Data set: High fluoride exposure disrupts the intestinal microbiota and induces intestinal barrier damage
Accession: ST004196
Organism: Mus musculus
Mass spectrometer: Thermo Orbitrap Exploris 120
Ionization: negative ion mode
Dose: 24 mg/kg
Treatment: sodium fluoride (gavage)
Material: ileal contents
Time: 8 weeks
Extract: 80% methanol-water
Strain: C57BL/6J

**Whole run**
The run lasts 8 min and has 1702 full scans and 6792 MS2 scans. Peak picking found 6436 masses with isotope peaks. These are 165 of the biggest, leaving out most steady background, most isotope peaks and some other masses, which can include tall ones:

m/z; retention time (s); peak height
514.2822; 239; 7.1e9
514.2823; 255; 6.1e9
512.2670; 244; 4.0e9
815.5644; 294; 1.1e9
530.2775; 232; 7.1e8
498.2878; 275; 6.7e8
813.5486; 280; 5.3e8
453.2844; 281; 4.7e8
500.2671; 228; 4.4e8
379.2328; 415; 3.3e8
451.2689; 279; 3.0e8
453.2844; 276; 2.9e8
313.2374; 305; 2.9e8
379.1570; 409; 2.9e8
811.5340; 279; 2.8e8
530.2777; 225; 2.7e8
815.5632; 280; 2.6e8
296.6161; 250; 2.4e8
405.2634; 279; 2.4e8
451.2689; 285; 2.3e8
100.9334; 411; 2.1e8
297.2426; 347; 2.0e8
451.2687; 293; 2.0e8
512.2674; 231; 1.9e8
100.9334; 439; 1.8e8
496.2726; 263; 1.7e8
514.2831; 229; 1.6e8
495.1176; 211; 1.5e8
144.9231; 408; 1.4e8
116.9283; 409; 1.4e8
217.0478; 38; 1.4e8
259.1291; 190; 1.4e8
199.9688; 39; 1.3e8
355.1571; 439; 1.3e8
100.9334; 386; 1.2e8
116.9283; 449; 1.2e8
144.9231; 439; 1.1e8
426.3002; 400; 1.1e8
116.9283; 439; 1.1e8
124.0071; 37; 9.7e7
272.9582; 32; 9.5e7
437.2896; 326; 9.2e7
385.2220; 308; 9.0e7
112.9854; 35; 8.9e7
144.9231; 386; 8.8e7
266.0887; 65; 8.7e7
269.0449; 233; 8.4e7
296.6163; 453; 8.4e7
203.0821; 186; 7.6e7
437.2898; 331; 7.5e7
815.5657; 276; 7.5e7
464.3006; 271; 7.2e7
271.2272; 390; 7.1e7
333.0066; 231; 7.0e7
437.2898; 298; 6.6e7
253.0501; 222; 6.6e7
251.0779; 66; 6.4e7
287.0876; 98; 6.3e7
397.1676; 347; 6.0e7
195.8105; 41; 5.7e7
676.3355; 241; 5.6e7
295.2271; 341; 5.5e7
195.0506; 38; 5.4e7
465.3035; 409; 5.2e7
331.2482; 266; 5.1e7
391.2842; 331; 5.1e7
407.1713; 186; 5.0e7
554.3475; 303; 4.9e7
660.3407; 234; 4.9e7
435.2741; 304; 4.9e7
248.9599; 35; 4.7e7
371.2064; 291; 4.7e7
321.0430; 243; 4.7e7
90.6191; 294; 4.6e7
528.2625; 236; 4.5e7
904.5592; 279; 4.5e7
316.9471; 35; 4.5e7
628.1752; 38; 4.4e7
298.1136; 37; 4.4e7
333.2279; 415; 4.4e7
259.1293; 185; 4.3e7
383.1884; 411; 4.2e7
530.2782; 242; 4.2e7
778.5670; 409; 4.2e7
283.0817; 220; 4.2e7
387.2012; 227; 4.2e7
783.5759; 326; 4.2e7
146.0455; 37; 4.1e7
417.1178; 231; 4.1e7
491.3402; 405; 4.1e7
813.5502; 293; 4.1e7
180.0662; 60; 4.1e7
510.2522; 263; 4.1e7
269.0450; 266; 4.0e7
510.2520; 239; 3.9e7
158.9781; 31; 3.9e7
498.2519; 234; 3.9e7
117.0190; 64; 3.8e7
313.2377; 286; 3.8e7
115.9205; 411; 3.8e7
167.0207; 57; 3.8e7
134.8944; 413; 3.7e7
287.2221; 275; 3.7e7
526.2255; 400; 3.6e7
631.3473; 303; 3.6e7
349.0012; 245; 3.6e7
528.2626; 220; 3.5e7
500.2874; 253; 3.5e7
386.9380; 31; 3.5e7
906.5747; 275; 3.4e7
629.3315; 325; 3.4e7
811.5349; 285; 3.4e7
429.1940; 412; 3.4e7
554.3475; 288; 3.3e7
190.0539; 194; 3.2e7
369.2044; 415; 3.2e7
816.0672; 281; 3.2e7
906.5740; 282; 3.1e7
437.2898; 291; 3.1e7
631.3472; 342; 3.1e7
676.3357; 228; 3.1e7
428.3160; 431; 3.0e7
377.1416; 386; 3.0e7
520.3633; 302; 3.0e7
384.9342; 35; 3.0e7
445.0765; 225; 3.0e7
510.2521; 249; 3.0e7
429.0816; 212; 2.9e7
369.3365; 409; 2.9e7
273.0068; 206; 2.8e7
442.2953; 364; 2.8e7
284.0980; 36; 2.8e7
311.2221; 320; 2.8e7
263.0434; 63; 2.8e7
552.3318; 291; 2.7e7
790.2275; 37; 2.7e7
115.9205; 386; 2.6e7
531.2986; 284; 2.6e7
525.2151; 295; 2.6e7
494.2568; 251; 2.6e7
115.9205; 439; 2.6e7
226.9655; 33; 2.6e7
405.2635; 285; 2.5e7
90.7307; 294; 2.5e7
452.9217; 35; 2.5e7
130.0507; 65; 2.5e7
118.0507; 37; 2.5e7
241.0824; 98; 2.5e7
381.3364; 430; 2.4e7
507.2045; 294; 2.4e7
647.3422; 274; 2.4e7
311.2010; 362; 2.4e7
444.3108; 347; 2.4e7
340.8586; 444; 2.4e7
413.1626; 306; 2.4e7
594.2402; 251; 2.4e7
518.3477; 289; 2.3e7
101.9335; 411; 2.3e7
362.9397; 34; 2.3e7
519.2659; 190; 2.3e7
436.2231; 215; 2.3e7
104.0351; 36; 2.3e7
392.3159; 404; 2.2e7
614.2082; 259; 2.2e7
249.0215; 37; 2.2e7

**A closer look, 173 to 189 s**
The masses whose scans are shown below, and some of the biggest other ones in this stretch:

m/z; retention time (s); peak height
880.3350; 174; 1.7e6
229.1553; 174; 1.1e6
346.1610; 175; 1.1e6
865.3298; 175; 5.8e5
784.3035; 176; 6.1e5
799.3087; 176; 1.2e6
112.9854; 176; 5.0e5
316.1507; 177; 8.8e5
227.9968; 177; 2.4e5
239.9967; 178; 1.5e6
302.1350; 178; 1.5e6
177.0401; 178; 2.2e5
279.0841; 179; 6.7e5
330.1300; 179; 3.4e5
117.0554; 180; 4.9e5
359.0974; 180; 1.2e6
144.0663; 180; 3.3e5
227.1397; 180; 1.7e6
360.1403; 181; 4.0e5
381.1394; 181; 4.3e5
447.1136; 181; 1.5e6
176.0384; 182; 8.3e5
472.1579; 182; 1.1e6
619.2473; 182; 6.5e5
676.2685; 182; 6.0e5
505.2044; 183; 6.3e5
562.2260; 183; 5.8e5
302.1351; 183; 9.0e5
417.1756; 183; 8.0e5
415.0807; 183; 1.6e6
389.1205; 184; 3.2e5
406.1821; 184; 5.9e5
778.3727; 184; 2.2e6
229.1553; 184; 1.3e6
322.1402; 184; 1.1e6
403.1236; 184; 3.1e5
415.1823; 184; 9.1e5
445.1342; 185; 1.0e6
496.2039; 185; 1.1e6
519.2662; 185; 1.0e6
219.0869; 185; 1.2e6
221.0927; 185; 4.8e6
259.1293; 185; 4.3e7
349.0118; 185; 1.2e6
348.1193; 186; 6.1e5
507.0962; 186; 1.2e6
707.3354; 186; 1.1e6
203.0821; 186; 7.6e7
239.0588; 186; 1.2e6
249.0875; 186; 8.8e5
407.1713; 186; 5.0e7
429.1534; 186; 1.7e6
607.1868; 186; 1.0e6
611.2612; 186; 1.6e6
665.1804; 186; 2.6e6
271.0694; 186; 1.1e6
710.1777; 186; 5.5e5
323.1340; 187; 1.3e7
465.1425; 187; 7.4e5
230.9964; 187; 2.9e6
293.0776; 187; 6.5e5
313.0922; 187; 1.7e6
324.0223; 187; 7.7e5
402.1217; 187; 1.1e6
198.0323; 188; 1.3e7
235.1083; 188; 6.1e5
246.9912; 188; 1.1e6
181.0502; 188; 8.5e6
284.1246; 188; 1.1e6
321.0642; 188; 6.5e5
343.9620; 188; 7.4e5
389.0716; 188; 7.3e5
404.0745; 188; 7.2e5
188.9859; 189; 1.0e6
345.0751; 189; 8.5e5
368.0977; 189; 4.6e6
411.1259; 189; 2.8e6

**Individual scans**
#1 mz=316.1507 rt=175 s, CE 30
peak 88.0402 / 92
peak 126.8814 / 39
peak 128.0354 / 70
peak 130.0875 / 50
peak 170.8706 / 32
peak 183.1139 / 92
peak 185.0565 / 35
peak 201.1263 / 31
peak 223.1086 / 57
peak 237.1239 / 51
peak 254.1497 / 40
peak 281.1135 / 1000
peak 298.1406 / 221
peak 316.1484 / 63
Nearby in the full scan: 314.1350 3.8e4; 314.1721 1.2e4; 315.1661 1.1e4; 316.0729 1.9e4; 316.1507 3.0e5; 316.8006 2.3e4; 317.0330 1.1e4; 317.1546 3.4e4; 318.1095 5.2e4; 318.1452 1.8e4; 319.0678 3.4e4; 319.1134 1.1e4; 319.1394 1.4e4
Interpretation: Ion C13H22N3O6-, likely [M-H]- of C13H23N3O6; structure open. Likely class: Polypeptides.
Annotated peaks: 88.0402 C3H6NO2- | 128.0354 C5H6NO3- | 130.0875 C6H12NO2- | 183.1139 C9H15N2O2- | 223.1086 C11H15N2O3- (loss of C2H7NO3) | 237.1239 C12H17N2O3- (loss of CH5NO3) | 254.1497 C12H20N3O3- (loss of CH2O3) | 281.1135 C13H17N2O5- (loss of H2O + NH3) | 298.1406 C13H20N3O5- (loss of H2O) | 316.1484 precursor

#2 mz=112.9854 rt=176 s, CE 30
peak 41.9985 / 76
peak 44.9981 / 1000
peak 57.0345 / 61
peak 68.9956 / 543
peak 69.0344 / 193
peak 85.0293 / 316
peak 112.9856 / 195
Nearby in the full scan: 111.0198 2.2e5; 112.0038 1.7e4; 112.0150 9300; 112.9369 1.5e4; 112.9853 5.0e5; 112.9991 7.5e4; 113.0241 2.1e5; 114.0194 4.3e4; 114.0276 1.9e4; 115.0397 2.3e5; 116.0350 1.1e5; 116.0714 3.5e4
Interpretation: Ion C2F3O2-, likely [M-H]- of C2HF3O2; structure open. Some main peaks are unassigned, so the spectrum may be mixed.

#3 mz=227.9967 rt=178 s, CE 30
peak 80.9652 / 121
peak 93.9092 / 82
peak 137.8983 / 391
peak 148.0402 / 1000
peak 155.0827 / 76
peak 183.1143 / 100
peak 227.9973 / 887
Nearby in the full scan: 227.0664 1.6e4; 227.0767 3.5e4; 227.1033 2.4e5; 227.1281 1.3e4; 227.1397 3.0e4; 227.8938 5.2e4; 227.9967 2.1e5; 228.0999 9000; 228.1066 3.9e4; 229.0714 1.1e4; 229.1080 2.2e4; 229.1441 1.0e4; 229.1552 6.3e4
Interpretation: Ion C8H6NO5S-, likely [M-H]- of C8H7NO5S; structure open.
Structure candidates for C8H7NO5S [M-H]-, most likely first: (5-hydroxy-1H-indol-6-yl) hydrogen sulfate, O=S(=O)(O)Oc1cc2[nH]ccc2cc1O: 13% | 3-hydroxyindolin-2-one sulfate, O=S(=O)(O)OC1C(O)=Nc2ccccc21: 10% | 5,6-dihydroxyindole-1-sulfonic acid, O=S(=O)(O)n1ccc2cc(O)c(O)cc21: 8% | none of these: 69%
Annotated peaks: 80.9652 HO3S- | 148.0402 C8H6NO2- (loss of SO3) | 227.9973 precursor

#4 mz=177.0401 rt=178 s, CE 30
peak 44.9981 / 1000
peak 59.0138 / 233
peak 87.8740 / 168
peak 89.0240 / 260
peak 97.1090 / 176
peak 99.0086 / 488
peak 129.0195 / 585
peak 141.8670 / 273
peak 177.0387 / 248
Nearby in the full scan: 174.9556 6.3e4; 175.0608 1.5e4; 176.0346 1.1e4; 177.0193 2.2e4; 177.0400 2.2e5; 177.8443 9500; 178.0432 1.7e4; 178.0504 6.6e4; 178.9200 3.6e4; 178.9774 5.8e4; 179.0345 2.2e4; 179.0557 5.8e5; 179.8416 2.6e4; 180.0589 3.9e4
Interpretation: Composition C6H9O6-; not identified further.
Annotated peaks: 44.9981 CHO2- | 59.0138 C2H3O2- | 89.0240 C3H5O3- (loss of C3H4O3) | 99.0086 C4H3O3- (loss of C2H6O3) | 129.0195 C5H5O4- (loss of CH4O2) | 177.0387 precursor

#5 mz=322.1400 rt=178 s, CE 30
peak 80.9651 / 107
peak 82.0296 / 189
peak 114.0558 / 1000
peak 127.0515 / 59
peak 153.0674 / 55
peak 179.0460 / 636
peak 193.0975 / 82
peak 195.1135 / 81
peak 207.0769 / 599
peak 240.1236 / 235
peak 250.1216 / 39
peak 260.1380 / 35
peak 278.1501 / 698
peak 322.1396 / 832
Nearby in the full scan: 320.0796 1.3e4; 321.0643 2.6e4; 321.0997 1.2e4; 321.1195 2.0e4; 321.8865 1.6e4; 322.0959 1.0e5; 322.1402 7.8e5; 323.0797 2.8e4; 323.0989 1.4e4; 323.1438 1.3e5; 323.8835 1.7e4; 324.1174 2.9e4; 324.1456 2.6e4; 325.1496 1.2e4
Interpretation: Ion C15H20N3O5-, likely [M-H]- of C15H21N3O5; structure open.
Structure candidates for C15H21N3O5 [M-H]-, most likely first: O=C1CCC(C(=O)N2CCCC2C(=O)N2CCCC2C(=O)O)N1 (in silico): 21% | none of these: 79%
Annotated peaks: 82.0296 C4H4NO- | 114.0558 C5H8NO2- | 127.0515 C5H7N2O2- | 153.0674 C7H9N2O2- | 179.0460 C8H7N2O3- | 193.0975 C10H13N2O2- | 195.1135 C10H15N2O2- | 207.0769 C10H11N2O3- | 240.1236 C12H18NO4- (loss of C3H2N2O) | 278.1501 C14H20N3O3- (loss of CO2) | 322.1396 precursor

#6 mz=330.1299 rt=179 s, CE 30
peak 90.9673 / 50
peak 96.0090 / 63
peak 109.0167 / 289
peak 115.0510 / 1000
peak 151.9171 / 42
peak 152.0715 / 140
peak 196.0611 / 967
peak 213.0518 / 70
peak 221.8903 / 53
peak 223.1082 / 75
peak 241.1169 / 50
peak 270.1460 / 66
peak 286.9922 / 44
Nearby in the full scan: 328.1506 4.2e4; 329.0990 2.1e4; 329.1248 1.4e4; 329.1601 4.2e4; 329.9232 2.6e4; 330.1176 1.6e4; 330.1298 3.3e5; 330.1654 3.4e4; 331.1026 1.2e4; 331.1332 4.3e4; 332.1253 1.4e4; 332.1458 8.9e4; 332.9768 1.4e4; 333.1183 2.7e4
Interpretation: Composition C13H20N3O7-; not identified further.
Annotated peaks: 96.0090 C4H2NO2- | 109.0167 C5H3NO2-• | 115.0510 C4H7N2O2- | 152.0715 C8H10NO2- | 196.0611 C9H10NO4- | 213.0518 C8H9N2O5- | 223.1082 C11H15N2O3-

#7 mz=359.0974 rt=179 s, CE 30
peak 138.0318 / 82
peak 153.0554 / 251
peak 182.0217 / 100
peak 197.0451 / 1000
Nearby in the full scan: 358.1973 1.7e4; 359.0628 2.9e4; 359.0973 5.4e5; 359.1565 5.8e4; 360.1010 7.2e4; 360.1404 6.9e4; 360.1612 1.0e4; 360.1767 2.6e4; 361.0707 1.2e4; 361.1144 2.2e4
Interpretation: Ion C15H19O10-, likely [M-H]- of C15H20O10; structure open.
Structure candidates for C15H20O10 [M-H]-, most likely first: Glucosyringic acid, COc1cc(C(=O)O)cc(OC)c1OC1OC(CO)C(O)C(O)C1O: 19% | none of these: 81%
Annotated peaks: 153.0554 C8H9O3- | 182.0217 C8H6O5-• | 197.0451 C9H9O5-

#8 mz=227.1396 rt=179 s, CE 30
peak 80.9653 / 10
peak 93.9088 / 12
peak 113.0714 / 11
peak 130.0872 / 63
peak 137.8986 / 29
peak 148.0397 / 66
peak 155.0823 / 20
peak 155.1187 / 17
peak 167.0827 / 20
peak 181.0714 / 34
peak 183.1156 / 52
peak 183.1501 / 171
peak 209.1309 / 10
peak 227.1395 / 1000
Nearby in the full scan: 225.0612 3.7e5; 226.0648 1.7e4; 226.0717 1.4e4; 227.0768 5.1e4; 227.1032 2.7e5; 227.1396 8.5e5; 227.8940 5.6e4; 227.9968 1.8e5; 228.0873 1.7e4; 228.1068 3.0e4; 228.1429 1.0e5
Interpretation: [M-H]- of C11H20N2O3; a weak lead is Pro-ile, CCC(C)C(NC(=O)C1CCCN1)C(=O)O or something close to it. Likely class: Carboxylic acids and derivatives.
Annotated peaks: 113.0714 C5H9N2O- | 130.0872 C6H12NO2- (loss of C5H7NO) | 155.0823 C7H11N2O2- (loss of C4H8O) | 155.1187 C8H15N2O- (loss of C3H4O2) | 167.0827 C8H11N2O2- (loss of C3H8O) | 183.1501 C10H19N2O- (loss of CO2) | 227.1395 precursor

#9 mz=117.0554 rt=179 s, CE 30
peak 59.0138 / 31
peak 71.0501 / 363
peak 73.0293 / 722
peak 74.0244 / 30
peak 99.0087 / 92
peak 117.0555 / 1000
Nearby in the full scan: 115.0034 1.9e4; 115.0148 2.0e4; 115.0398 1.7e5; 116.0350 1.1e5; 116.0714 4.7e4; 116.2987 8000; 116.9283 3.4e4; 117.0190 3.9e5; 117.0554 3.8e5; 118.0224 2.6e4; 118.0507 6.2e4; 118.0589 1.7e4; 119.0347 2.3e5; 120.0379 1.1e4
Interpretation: Composition C5H9O3-; not identified further.
Annotated peaks: 59.0138 C2H3O2- (loss of C3H6O) | 71.0501 C4H7O- (loss of CH2O2) | 73.0293 C3H5O2- (loss of C2H4O) | 117.0555 precursor

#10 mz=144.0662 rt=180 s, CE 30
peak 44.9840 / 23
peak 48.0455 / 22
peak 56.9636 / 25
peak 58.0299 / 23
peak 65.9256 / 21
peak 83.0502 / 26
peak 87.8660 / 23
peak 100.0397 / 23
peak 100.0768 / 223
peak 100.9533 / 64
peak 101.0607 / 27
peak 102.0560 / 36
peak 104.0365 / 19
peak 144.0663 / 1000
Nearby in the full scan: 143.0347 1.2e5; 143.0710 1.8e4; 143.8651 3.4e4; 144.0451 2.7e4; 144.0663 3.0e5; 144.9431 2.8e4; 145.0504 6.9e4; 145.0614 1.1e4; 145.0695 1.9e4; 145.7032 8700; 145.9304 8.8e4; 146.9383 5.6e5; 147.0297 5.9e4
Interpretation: Ion C6H10NO3-, likely [M-H]- of C6H11NO3; structure open.
Annotated peaks: 48.0455 CH6NO- (loss of C5H4O2) | 58.0299 C2H4NO- (loss of C4H6O2) | 83.0502 C5H7O- (loss of CH3NO2) | 100.0397 C4H6NO2- (loss of C2H4O) | 100.0768 C5H10NO- (loss of CO2) | 101.0607 C5H9O2- (loss of HNCO) | 102.0560 C4H8NO2- (loss of C2H2O) | 144.0663 precursor

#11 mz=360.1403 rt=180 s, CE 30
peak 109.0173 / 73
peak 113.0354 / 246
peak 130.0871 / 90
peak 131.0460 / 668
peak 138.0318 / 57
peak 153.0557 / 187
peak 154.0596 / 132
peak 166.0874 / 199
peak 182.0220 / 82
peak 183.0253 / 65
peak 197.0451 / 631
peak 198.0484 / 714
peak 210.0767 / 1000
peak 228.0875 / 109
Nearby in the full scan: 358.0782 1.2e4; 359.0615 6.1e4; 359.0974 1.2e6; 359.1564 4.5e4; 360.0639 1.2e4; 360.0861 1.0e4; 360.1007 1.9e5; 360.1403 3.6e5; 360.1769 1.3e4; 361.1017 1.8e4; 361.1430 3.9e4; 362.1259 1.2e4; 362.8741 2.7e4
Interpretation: Composition C14H22N3O8-; not identified further.
Annotated peaks: 113.0354 C4H5N2O2- | 130.0871 C6H12NO2- | 131.0460 C4H7N2O3- | 153.0557 C8H9O3- | 166.0874 C9H12NO2- | 183.0253 C3H7N2O7- | 197.0451 C9H9O5- | 210.0767 C10H12NO4- | 228.0875 C10H14NO5-

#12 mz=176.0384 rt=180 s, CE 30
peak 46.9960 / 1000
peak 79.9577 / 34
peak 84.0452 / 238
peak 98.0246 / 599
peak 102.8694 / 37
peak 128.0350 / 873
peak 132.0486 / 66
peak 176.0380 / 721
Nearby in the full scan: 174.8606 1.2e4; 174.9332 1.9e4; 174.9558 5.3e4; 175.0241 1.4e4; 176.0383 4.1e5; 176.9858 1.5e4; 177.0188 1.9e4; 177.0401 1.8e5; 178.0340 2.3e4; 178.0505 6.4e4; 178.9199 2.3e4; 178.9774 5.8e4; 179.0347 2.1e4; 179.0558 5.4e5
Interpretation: Neutral formula C6H11NO3S ([M-H]-); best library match N-formyl-l-methionine, SMILES CSCCC(NC=O)C(=O)O. Stereochemistry is not determined. Class: Organic acids and derivatives / Carboxylic acids and derivatives.
Annotated peaks: 46.9960 CH3S- | 84.0452 C4H6NO- (loss of C2H4O2S) | 98.0246 C4H4NO2- (loss of C2H6OS) | 128.0350 C5H6NO3- (loss of CH4S) | 132.0486 C5H10NOS- (loss of CO2) | 176.0380 precursor

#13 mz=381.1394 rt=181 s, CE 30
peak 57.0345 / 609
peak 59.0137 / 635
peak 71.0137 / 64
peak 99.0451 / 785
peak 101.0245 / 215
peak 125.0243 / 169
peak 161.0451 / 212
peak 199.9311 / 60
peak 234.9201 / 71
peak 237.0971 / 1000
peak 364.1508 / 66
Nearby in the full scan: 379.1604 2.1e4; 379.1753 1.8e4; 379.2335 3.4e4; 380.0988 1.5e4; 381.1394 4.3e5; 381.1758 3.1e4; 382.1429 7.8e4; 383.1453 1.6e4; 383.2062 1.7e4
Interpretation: Composition C15H25O11-; not identified further. Likely class: Saccharolipids.
Annotated peaks: 57.0345 C3H5O- | 59.0137 C2H3O2- | 71.0137 C3H3O2- | 99.0451 C5H7O2- | 101.0245 C4H5O3- | 125.0243 C6H5O3- | 161.0451 C6H9O5- | 237.0971 C9H17O7-

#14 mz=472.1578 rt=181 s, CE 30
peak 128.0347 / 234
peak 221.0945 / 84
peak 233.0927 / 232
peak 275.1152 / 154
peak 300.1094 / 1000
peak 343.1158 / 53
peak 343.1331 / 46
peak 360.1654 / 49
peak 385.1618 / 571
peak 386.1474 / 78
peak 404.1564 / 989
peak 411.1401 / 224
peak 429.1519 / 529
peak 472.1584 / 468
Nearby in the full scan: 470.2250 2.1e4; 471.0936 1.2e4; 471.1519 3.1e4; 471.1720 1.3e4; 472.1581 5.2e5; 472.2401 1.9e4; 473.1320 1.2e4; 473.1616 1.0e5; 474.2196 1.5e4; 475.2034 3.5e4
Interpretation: Ion C20H22N7O7-, likely [M-H]- of C20H23N7O7; structure open. Likely class: Carboxylic acids and derivatives.
Structure candidates for C20H23N7O7 [M-H]-, most likely first: N=c1nc(O)c2c([nH]1)N=CC(CNc1ccc(C(=O)NC(CCC(=O)O)C(=O)O)cc1)N2CO: 14% | CN1C(=O)c2nc(N)nc(=O)n2CC1CNc1ccc(C(=O)NC(CCC(=O)O)C(=O)O)cc1: 7% | Nc1nc(O)c2c(n1)NC(CNc1ccc(C(=O)NC(CCC(=O)O)C(=O)O)cc1)CN2C=O: 4% | none of these: 75%
Annotated peaks: 128.0347 C5H6NO3- | 233.0927 C12H13N2O3- | 275.1152 C13H15N4O3- | 300.1094 C14H14N5O3- | 343.1158 C15H15N6O4- | 385.1618 C18H21N6O4- (loss of C2HNO3) | 404.1564 C18H22N5O6- (loss of C2N2O) | 429.1519 C19H21N6O6- (loss of HNCO) | 472.1584 precursor

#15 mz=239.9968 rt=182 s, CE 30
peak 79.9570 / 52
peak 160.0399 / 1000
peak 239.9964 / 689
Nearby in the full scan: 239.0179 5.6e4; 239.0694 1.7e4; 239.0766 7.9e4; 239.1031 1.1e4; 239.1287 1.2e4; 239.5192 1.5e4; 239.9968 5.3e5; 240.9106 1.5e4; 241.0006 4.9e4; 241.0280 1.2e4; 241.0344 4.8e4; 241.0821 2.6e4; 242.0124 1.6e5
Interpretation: Ion C9H6NO5S-, likely [M-H]- of C9H7NO5S; structure open.
Annotated peaks: 160.0399 C9H6NO2- (loss of SO3) | 239.9964 precursor

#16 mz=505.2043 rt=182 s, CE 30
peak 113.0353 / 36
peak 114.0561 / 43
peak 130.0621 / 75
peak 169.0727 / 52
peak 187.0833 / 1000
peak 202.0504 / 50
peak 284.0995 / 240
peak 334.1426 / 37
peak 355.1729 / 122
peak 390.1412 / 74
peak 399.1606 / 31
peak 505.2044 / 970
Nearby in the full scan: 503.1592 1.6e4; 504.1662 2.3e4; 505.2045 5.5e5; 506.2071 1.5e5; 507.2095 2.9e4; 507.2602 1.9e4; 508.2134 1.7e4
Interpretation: Ion C22H29N6O8-, likely [M-H]- of C22H30N6O8; structure open.
Structure candidates for C22H30N6O8 [M-H]-, most likely first: NCC(=O)NCC(=O)NCC(=O)NCC(=O)NC(Cc1ccc(O)cc1)C(=O)N1CCCC1C(=O)O (in silico): 20% | none of these: 80%
Annotated peaks: 114.0561 C5H8NO2- | 130.0621 C4H8N3O2- | 169.0727 C6H9N4O2- | 187.0833 C6H11N4O3- | 202.0504 C11H8NO3- | 284.0995 C10H14N5O5- | 355.1729 C14H23N6O5- | 390.1412 C17H20N5O6- | 505.2044 precursor

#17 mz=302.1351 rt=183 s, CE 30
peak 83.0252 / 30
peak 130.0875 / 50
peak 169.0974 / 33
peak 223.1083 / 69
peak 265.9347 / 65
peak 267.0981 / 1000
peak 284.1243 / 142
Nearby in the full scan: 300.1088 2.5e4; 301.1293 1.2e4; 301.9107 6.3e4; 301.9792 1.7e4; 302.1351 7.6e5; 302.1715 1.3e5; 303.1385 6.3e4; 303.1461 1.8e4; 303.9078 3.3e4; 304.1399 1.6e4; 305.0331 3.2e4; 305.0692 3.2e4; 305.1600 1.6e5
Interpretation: [M-H]- of C12H21N3O6; a weak lead is Asp-Ala-Val, CC(NC(=O)C(N)CC(=O)O)C(=O)NC(C(=O)O)C(C)C or something close to it. Likely class: Polypeptides.
Structure candidates for C12H21N3O6 [M-H]-, most likely first: Asp-Ala-Val, CC(NC(=O)C(N)CC(=O)O)C(=O)NC(C(=O)O)C(C)C: 32% | Asp-Val-Ala, CC(NC(=O)C(NC(=O)C(N)CC(=O)O)C(C)C)C(=O)O: 4% | none of these: 64%
Annotated peaks: 130.0875 C6H12NO2- | 223.1083 C11H15N2O3- (loss of CH5NO3) | 267.0981 C12H15N2O5- (loss of H2O + NH3) | 284.1243 C12H18N3O5- (loss of H2O)

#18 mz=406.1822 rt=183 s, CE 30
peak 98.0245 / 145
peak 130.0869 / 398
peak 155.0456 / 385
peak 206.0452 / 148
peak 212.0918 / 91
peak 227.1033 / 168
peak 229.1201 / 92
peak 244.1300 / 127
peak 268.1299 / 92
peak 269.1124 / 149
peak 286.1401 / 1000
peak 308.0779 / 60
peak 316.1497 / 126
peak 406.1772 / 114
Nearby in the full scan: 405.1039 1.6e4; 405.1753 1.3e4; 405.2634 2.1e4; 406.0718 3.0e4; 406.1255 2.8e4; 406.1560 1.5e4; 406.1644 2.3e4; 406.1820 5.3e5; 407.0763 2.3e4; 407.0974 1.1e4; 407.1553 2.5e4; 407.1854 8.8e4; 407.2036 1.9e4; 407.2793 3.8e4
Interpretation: Composition C16H28N3O9-; not identified further.
Annotated peaks: 98.0245 C4H4NO2- | 130.0869 C6H12NO2- | 155.0456 C6H7N2O3- | 206.0452 C10H8NO4- | 212.0918 C10H14NO4- | 227.1033 C10H15N2O4- | 244.1300 C10H18N3O4- | 268.1299 C12H18N3O4- | 286.1401 C12H20N3O5- | 316.1497 C13H22N3O6- (loss of C3H6O3)

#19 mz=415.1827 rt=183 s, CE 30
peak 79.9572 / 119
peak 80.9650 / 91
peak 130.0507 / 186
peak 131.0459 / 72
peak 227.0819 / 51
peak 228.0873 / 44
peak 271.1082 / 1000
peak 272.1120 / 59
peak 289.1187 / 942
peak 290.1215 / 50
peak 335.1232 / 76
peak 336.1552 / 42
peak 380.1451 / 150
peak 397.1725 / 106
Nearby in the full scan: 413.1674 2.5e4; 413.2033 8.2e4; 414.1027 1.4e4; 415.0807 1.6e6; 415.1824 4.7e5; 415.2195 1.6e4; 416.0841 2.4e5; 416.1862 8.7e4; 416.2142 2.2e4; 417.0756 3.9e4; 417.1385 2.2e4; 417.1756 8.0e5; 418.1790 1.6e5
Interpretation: Ion C17H27N4O8-, likely [M-H]- of C17H28N4O8; structure open. The spectrum may be mixed.
Annotated peaks: 130.0507 C5H8NO3- | 131.0459 C4H7N2O3- | 227.0819 C13H11N2O2- | 228.0873 C10H14NO5- | 271.1082 C15H15N2O3- | 289.1187 C15H17N2O4- | 335.1232 C16H19N2O6- | 336.1552 C16H22N3O5- (loss of CH5NO3) | 380.1451 C17H22N3O7- (loss of H2O + NH3) | 397.1725 C17H25N4O7- (loss of H2O)

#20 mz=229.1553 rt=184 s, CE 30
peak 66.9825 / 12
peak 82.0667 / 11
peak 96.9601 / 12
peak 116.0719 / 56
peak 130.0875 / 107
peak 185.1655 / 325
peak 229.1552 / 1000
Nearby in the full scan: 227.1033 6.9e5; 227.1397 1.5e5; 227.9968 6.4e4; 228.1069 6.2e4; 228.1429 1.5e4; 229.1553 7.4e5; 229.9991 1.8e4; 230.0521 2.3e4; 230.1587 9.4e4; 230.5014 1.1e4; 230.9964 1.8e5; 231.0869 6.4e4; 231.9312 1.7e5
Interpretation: Ion C11H21N2O3-, likely [M-H]- of C11H22N2O3; structure open. Likely class: Carboxylic acids and derivatives.
Structure candidates for C11H22N2O3 [M-H]-, most likely first: Valylleucine, CC(C)CC(NC(=O)C(N)C(C)C)C(=O)O: 24% | ValylIsoleucine, CCC(C)C(NC(=O)C(N)C(C)C)C(=O)O: 15% | Leucylvaline, CC(C)CC(N)C(=O)NC(C(=O)O)C(C)C: 3% | none of these: 58%
Annotated peaks: 116.0719 C5H10NO2- | 130.0875 C6H12NO2- (loss of C5H9NO) | 185.1655 C10H21N2O- (loss of CO2) | 229.1552 precursor

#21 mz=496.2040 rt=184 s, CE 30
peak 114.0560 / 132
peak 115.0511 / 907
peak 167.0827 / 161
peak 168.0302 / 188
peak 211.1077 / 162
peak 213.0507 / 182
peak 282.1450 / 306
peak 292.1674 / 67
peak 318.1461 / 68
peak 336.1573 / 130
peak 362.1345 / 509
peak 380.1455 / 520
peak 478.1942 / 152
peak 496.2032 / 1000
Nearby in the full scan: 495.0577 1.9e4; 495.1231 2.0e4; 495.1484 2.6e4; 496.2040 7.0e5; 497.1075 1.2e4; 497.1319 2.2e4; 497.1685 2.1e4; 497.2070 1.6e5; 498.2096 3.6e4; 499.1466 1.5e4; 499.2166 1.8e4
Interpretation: Likely metal adduct ion.

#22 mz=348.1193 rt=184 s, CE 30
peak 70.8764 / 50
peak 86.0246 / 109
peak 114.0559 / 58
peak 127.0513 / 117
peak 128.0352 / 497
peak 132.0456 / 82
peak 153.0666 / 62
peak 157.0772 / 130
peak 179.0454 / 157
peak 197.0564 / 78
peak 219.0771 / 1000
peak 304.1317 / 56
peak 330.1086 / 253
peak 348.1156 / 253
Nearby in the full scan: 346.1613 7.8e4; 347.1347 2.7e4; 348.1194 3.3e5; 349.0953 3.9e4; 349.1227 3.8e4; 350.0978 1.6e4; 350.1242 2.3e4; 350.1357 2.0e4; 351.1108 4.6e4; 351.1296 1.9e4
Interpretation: Composition C16H18N3O6-; not identified further. Likely class: Carboxylic acids and derivatives.
Annotated peaks: 86.0246 C3H4NO2- | 114.0559 C5H8NO2- | 127.0513 C5H7N2O2- | 128.0352 C5H6NO3- | 132.0456 C8H6NO- | 153.0666 C7H9N2O2- | 157.0772 C10H9N2- | 179.0454 C8H7N2O3- | 197.0564 C8H9N2O4- | 219.0771 C11H11N2O3- | 330.1086 C16H16N3O5- (loss of H2O) | 348.1156 precursor

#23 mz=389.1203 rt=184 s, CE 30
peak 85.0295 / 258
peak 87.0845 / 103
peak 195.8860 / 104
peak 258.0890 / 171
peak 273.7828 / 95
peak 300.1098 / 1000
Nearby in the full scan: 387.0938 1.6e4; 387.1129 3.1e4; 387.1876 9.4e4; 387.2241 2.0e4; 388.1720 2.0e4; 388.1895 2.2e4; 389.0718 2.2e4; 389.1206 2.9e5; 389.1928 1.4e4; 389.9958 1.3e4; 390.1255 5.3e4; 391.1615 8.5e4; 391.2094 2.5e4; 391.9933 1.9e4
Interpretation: Composition C16H17N6O6-; not identified further. Another ion of the same compound would help confirm this.
Annotated peaks: 85.0295 C4H5O2- | 300.1098 C14H14N5O3- (loss of C2H3NO3)

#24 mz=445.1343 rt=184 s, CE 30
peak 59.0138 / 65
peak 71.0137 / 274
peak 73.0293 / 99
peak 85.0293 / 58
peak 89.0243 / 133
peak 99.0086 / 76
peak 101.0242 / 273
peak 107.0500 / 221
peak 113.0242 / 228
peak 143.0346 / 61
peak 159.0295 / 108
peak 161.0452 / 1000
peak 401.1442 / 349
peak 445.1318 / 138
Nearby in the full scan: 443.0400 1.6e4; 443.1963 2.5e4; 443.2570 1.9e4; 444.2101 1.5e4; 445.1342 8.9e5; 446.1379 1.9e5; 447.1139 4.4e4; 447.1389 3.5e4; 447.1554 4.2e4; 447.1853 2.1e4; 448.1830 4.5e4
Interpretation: Composition C19H25O12-; not identified further. Likely class: Organooxygen compounds.
Annotated peaks: 59.0138 C2H3O2- | 71.0137 C3H3O2- | 73.0293 C3H5O2- | 85.0293 C4H5O2- | 89.0243 C3H5O3- | 99.0086 C4H3O3- | 101.0242 C4H5O3- | 107.0500 C7H7O- | 113.0242 C5H5O3- | 143.0346 C6H7O4- | 159.0295 C6H7O5- | 161.0452 C6H9O5- | 401.1442 C18H25O10- (loss of CO2) | 445.1318 precursor

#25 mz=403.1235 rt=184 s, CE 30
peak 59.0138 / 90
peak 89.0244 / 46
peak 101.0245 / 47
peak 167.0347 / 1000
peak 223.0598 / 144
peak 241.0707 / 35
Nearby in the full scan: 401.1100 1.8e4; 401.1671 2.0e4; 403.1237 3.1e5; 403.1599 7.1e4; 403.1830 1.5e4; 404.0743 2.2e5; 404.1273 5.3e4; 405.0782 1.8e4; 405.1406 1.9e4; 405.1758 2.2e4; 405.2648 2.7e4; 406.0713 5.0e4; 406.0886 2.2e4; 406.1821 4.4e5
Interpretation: Ion C17H23O11-, likely [M-H]- of C17H24O11; structure open.
Structure candidates for C17H24O11 [M-H]-, most likely first: COc1cc(C(=O)OCC(O)COC2OC(CO)C(O)C(O)C2O)ccc1O (in silico): 11% | COc1cc(C(=O)OCC(CO)OC2OC(CO)C(O)C(O)C2O)ccc1O (in silico): 6% | none of these: 83%
Annotated peaks: 59.0138 C2H3O2- | 89.0244 C3H5O3- | 101.0245 C4H5O3- | 167.0347 C8H7O4- | 223.0598 C11H11O5-

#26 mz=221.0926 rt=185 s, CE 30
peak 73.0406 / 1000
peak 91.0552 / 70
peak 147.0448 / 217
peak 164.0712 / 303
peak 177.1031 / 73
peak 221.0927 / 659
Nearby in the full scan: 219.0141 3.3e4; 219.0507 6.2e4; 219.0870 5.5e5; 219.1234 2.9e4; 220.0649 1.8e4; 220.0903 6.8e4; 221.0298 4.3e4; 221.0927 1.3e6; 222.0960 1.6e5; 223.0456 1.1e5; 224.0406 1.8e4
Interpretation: Composition C11H13N2O3-; not identified further. Likely class: Carboxylic acids and derivatives.
Annotated peaks: 73.0406 C2H5N2O- | 91.0552 C7H7- | 147.0448 C9H7O2- (loss of C2H6N2O) | 164.0712 C9H10NO2- (loss of C2H3NO) | 177.1031 C10H13N2O- (loss of CO2) | 221.0927 precursor

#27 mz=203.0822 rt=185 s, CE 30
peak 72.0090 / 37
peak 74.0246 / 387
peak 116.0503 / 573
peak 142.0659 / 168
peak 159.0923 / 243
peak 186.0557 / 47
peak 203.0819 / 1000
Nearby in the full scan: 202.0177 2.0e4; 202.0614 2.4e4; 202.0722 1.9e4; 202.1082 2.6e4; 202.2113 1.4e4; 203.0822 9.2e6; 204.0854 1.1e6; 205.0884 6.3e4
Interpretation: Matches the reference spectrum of Tryptophan. Formula C11H12N2O2, ion [M-H]-, structure NC(Cc1c[nH]c2ccccc12)C(=O)O. Compound class: Indoles and derivatives.
Annotated peaks: 72.0090 C2H2NO2- | 74.0246 C2H4NO2- glycinate | 116.0503 C8H6N- (piece *c1c[nH]c2ccccc12) | 142.0659 C10H8N- (loss of CH3NO2) | 159.0923 C10H11N2- (loss of CO2) | 186.0557 C11H8NO2- (loss of NH3) | 203.0819 precursor

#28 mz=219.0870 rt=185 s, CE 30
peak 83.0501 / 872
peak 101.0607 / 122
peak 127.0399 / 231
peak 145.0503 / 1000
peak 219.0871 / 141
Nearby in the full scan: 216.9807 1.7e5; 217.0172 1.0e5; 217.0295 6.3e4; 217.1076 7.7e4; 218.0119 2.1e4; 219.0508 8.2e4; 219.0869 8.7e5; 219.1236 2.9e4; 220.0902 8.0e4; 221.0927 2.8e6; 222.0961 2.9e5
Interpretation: Composition C9H15O6-; not identified further. Likely class: Hydroxy acids and derivatives.
Annotated peaks: 83.0501 C5H7O- | 101.0607 C5H9O2- | 127.0399 C6H7O3- (loss of C3H8O3) | 145.0503 C6H9O4- (loss of C3H6O2) | 219.0871 precursor

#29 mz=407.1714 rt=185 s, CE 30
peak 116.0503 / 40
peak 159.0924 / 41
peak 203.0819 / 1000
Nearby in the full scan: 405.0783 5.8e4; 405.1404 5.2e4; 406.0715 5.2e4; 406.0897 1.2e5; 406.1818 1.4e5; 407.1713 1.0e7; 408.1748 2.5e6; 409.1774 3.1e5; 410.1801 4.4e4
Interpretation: Elutes with scan 27, and together they fit one molecule, C11H12N2O2, as [M-H]- there and [2M-H]- here. So this ion is probably C22H23N4O4-.
Annotated peaks: 159.0924 C10H11N2- | 203.0819 C11H11N2O2-

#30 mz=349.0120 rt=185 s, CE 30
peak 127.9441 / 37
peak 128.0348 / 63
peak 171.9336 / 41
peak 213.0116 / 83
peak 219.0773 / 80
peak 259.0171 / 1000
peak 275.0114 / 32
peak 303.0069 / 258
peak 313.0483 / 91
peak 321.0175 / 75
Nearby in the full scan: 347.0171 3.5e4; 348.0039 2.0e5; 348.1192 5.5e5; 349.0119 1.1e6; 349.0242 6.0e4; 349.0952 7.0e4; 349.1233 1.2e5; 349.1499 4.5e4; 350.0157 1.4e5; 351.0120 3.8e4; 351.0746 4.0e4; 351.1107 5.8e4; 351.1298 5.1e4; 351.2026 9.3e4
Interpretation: Probably not a sample metabolite as such: iron adduct ion, FeC13H13N2O6-.

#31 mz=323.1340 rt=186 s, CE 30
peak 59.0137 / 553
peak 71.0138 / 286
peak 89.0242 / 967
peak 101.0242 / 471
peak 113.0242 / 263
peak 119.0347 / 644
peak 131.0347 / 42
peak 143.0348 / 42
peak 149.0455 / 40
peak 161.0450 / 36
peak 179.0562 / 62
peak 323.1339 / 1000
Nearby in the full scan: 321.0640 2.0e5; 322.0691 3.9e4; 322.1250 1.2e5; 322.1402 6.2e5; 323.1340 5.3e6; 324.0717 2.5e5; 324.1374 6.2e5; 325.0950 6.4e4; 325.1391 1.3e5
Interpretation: Composition C13H23O9-; not identified further.
Annotated peaks: 59.0137 C2H3O2- | 71.0138 C3H3O2- | 89.0242 C3H5O3- | 101.0242 C4H5O3- | 113.0242 C5H5O3- | 119.0347 C4H7O4- | 131.0347 C5H7O4- | 143.0348 C6H7O4- | 149.0455 C5H9O5- | 179.0562 C6H11O6- | 323.1339 precursor

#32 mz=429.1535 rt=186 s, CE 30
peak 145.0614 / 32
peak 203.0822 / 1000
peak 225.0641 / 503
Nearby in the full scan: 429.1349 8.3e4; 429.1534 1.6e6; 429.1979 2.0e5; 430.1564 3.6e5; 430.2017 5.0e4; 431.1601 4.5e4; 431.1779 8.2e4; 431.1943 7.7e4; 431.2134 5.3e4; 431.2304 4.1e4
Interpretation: Appears at about the same time as scan 27, and together they fit one molecule, C11H12N2O2, as [M-H]- there and [2M+Na-2H]- here. That would make the ion C22H22N4NaO4-.
Annotated peaks: 203.0822 C11H11N2O2- | 225.0641 C11H10N2NaO2-

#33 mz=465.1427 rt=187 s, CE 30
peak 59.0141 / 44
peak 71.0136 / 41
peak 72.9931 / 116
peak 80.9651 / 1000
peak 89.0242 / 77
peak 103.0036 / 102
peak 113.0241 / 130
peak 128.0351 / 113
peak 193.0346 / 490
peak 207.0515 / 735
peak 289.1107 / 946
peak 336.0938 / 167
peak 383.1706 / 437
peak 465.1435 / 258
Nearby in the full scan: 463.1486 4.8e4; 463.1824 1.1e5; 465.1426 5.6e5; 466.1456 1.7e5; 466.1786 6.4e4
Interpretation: Ion formula probably C19H29O11S-.
Annotated peaks: 59.0141 C2H3O2- | 71.0136 C3H3O2- | 72.9931 C2HO3- | 80.9651 HO3S- | 89.0242 C3H5O3- | 103.0036 C3H3O4- | 113.0241 C5H5O3- | 193.0346 C6H9O7- | 207.0515 C7H11O7- | 289.1107 C13H21O5S- | 383.1706 C19H27O8- (loss of H2O3S) | 465.1435 precursor

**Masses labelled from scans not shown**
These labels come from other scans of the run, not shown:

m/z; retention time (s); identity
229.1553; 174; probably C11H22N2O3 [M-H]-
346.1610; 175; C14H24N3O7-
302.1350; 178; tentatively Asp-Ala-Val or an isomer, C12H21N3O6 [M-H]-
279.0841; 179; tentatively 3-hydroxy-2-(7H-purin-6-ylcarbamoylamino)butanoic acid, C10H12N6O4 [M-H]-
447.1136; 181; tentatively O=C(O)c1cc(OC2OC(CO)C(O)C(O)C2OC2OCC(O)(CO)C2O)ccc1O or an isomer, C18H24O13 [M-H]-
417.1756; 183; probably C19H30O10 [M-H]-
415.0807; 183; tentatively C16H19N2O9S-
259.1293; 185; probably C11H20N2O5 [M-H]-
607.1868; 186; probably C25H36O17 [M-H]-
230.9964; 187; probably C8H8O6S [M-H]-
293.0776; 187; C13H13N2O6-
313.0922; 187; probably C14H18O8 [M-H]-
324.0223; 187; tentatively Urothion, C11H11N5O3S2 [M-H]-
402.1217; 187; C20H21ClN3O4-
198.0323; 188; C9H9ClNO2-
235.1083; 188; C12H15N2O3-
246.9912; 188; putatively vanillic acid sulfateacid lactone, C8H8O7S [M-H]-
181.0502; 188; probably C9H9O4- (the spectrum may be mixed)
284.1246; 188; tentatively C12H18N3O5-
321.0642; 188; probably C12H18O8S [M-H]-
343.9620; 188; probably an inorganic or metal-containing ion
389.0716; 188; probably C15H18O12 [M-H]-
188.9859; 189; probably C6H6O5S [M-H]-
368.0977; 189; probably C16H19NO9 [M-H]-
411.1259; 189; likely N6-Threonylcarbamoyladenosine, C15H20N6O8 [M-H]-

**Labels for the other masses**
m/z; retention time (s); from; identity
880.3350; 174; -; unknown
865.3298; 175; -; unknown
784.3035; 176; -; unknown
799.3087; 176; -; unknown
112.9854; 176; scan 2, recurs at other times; probably C2HF3O2 [M-H]- (the spectrum may be mixed) (perhaps background, or a peak's tail)
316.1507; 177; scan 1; probably C13H23N3O6 [M-H]-
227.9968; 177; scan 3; probably C8H7NO5S [M-H]-
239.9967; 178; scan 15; probably C9H7NO5S [M-H]-
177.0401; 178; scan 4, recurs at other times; C6H9O6- (perhaps background, or a peak's tail)
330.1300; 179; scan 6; C13H20N3O7-
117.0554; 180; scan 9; C5H9O3-
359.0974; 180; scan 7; probably C15H20O10 [M-H]-
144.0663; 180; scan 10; probably C6H11NO3 [M-H]-
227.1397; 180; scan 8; tentatively Pro-ile or an isomer, C11H20N2O3 [M-H]-
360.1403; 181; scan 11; C14H22N3O8-
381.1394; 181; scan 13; C15H25O11-
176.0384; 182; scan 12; putatively N-formyl-l-methionine, C6H11NO3S [M-H]-
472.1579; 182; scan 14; probably C20H23N7O7 [M-H]-
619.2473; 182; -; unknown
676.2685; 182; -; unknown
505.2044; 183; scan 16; probably C22H30N6O8 [M-H]-
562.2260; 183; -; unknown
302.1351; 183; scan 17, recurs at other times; tentatively Asp-Ala-Val or an isomer, C12H21N3O6 [M-H]- (perhaps background, or a peak's tail)
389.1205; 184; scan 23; probably C16H17N6O6-
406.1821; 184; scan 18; C16H28N3O9-
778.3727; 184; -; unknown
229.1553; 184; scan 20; probably C11H22N2O3 [M-H]-
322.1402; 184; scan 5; probably C15H21N3O5 [M-H]-
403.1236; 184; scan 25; probably C17H24O11 [M-H]-
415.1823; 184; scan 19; probably C17H28N4O8 [M-H]- (the spectrum may be mixed)
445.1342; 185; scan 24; C19H25O12-
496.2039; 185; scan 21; probably a metal adduct ion
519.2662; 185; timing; probably [2M-H]- of the molecule that gives 259.1293 (C11H20N2O5)
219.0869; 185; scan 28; C9H15O6-
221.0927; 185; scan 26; C11H13N2O3-
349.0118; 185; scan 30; probably an iron adduct ion
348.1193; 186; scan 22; C16H18N3O6-
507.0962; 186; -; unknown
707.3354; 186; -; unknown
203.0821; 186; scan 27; putatively Tryptophan, C11H12N2O2 [M-H]-
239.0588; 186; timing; probably [M+Cl]- of the molecule that gives 203.0821 (putatively Tryptophan)
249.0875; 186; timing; probably [M+HCOO]- of the molecule that gives 203.0821 (putatively Tryptophan)
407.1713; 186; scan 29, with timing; probably [2M-H]- of the molecule that gives 203.0821 (putatively Tryptophan)
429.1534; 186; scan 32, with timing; probably [2M+Na-2H]- of the molecule that gives 203.0821 (putatively Tryptophan)
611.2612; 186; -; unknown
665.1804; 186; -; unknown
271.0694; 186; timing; probably [M-H+HCOONa]- of the molecule that gives 203.0821 (putatively Tryptophan)
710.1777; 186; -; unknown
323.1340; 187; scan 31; C13H23O9-
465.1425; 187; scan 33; tentatively C19H29O11S-
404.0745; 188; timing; probably [M+Cl]- of the molecule that gives 368.0977 (C16H19NO9)
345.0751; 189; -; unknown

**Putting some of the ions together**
- At 185 s, 2 masses probably come from one molecule, C11H20N2O5: 259.1293 [M-H]- and 519.2662 [2M-H]-.
- At 186 s, 6 masses probably come from one molecule, putatively Tryptophan (C11H12N2O2): 203.0821 [M-H]-, 249.0875 [M+HCOO]-, 239.0588 [M+Cl]-, 271.0694 [M-H+HCOONa]-, 407.1713 [2M-H]- and 429.1534 [2M+Na-2H]-.
- At 189 s, 2 masses probably come from one molecule, C16H19NO9: 368.0977 [M-H]- and 404.0745 [M+Cl]-.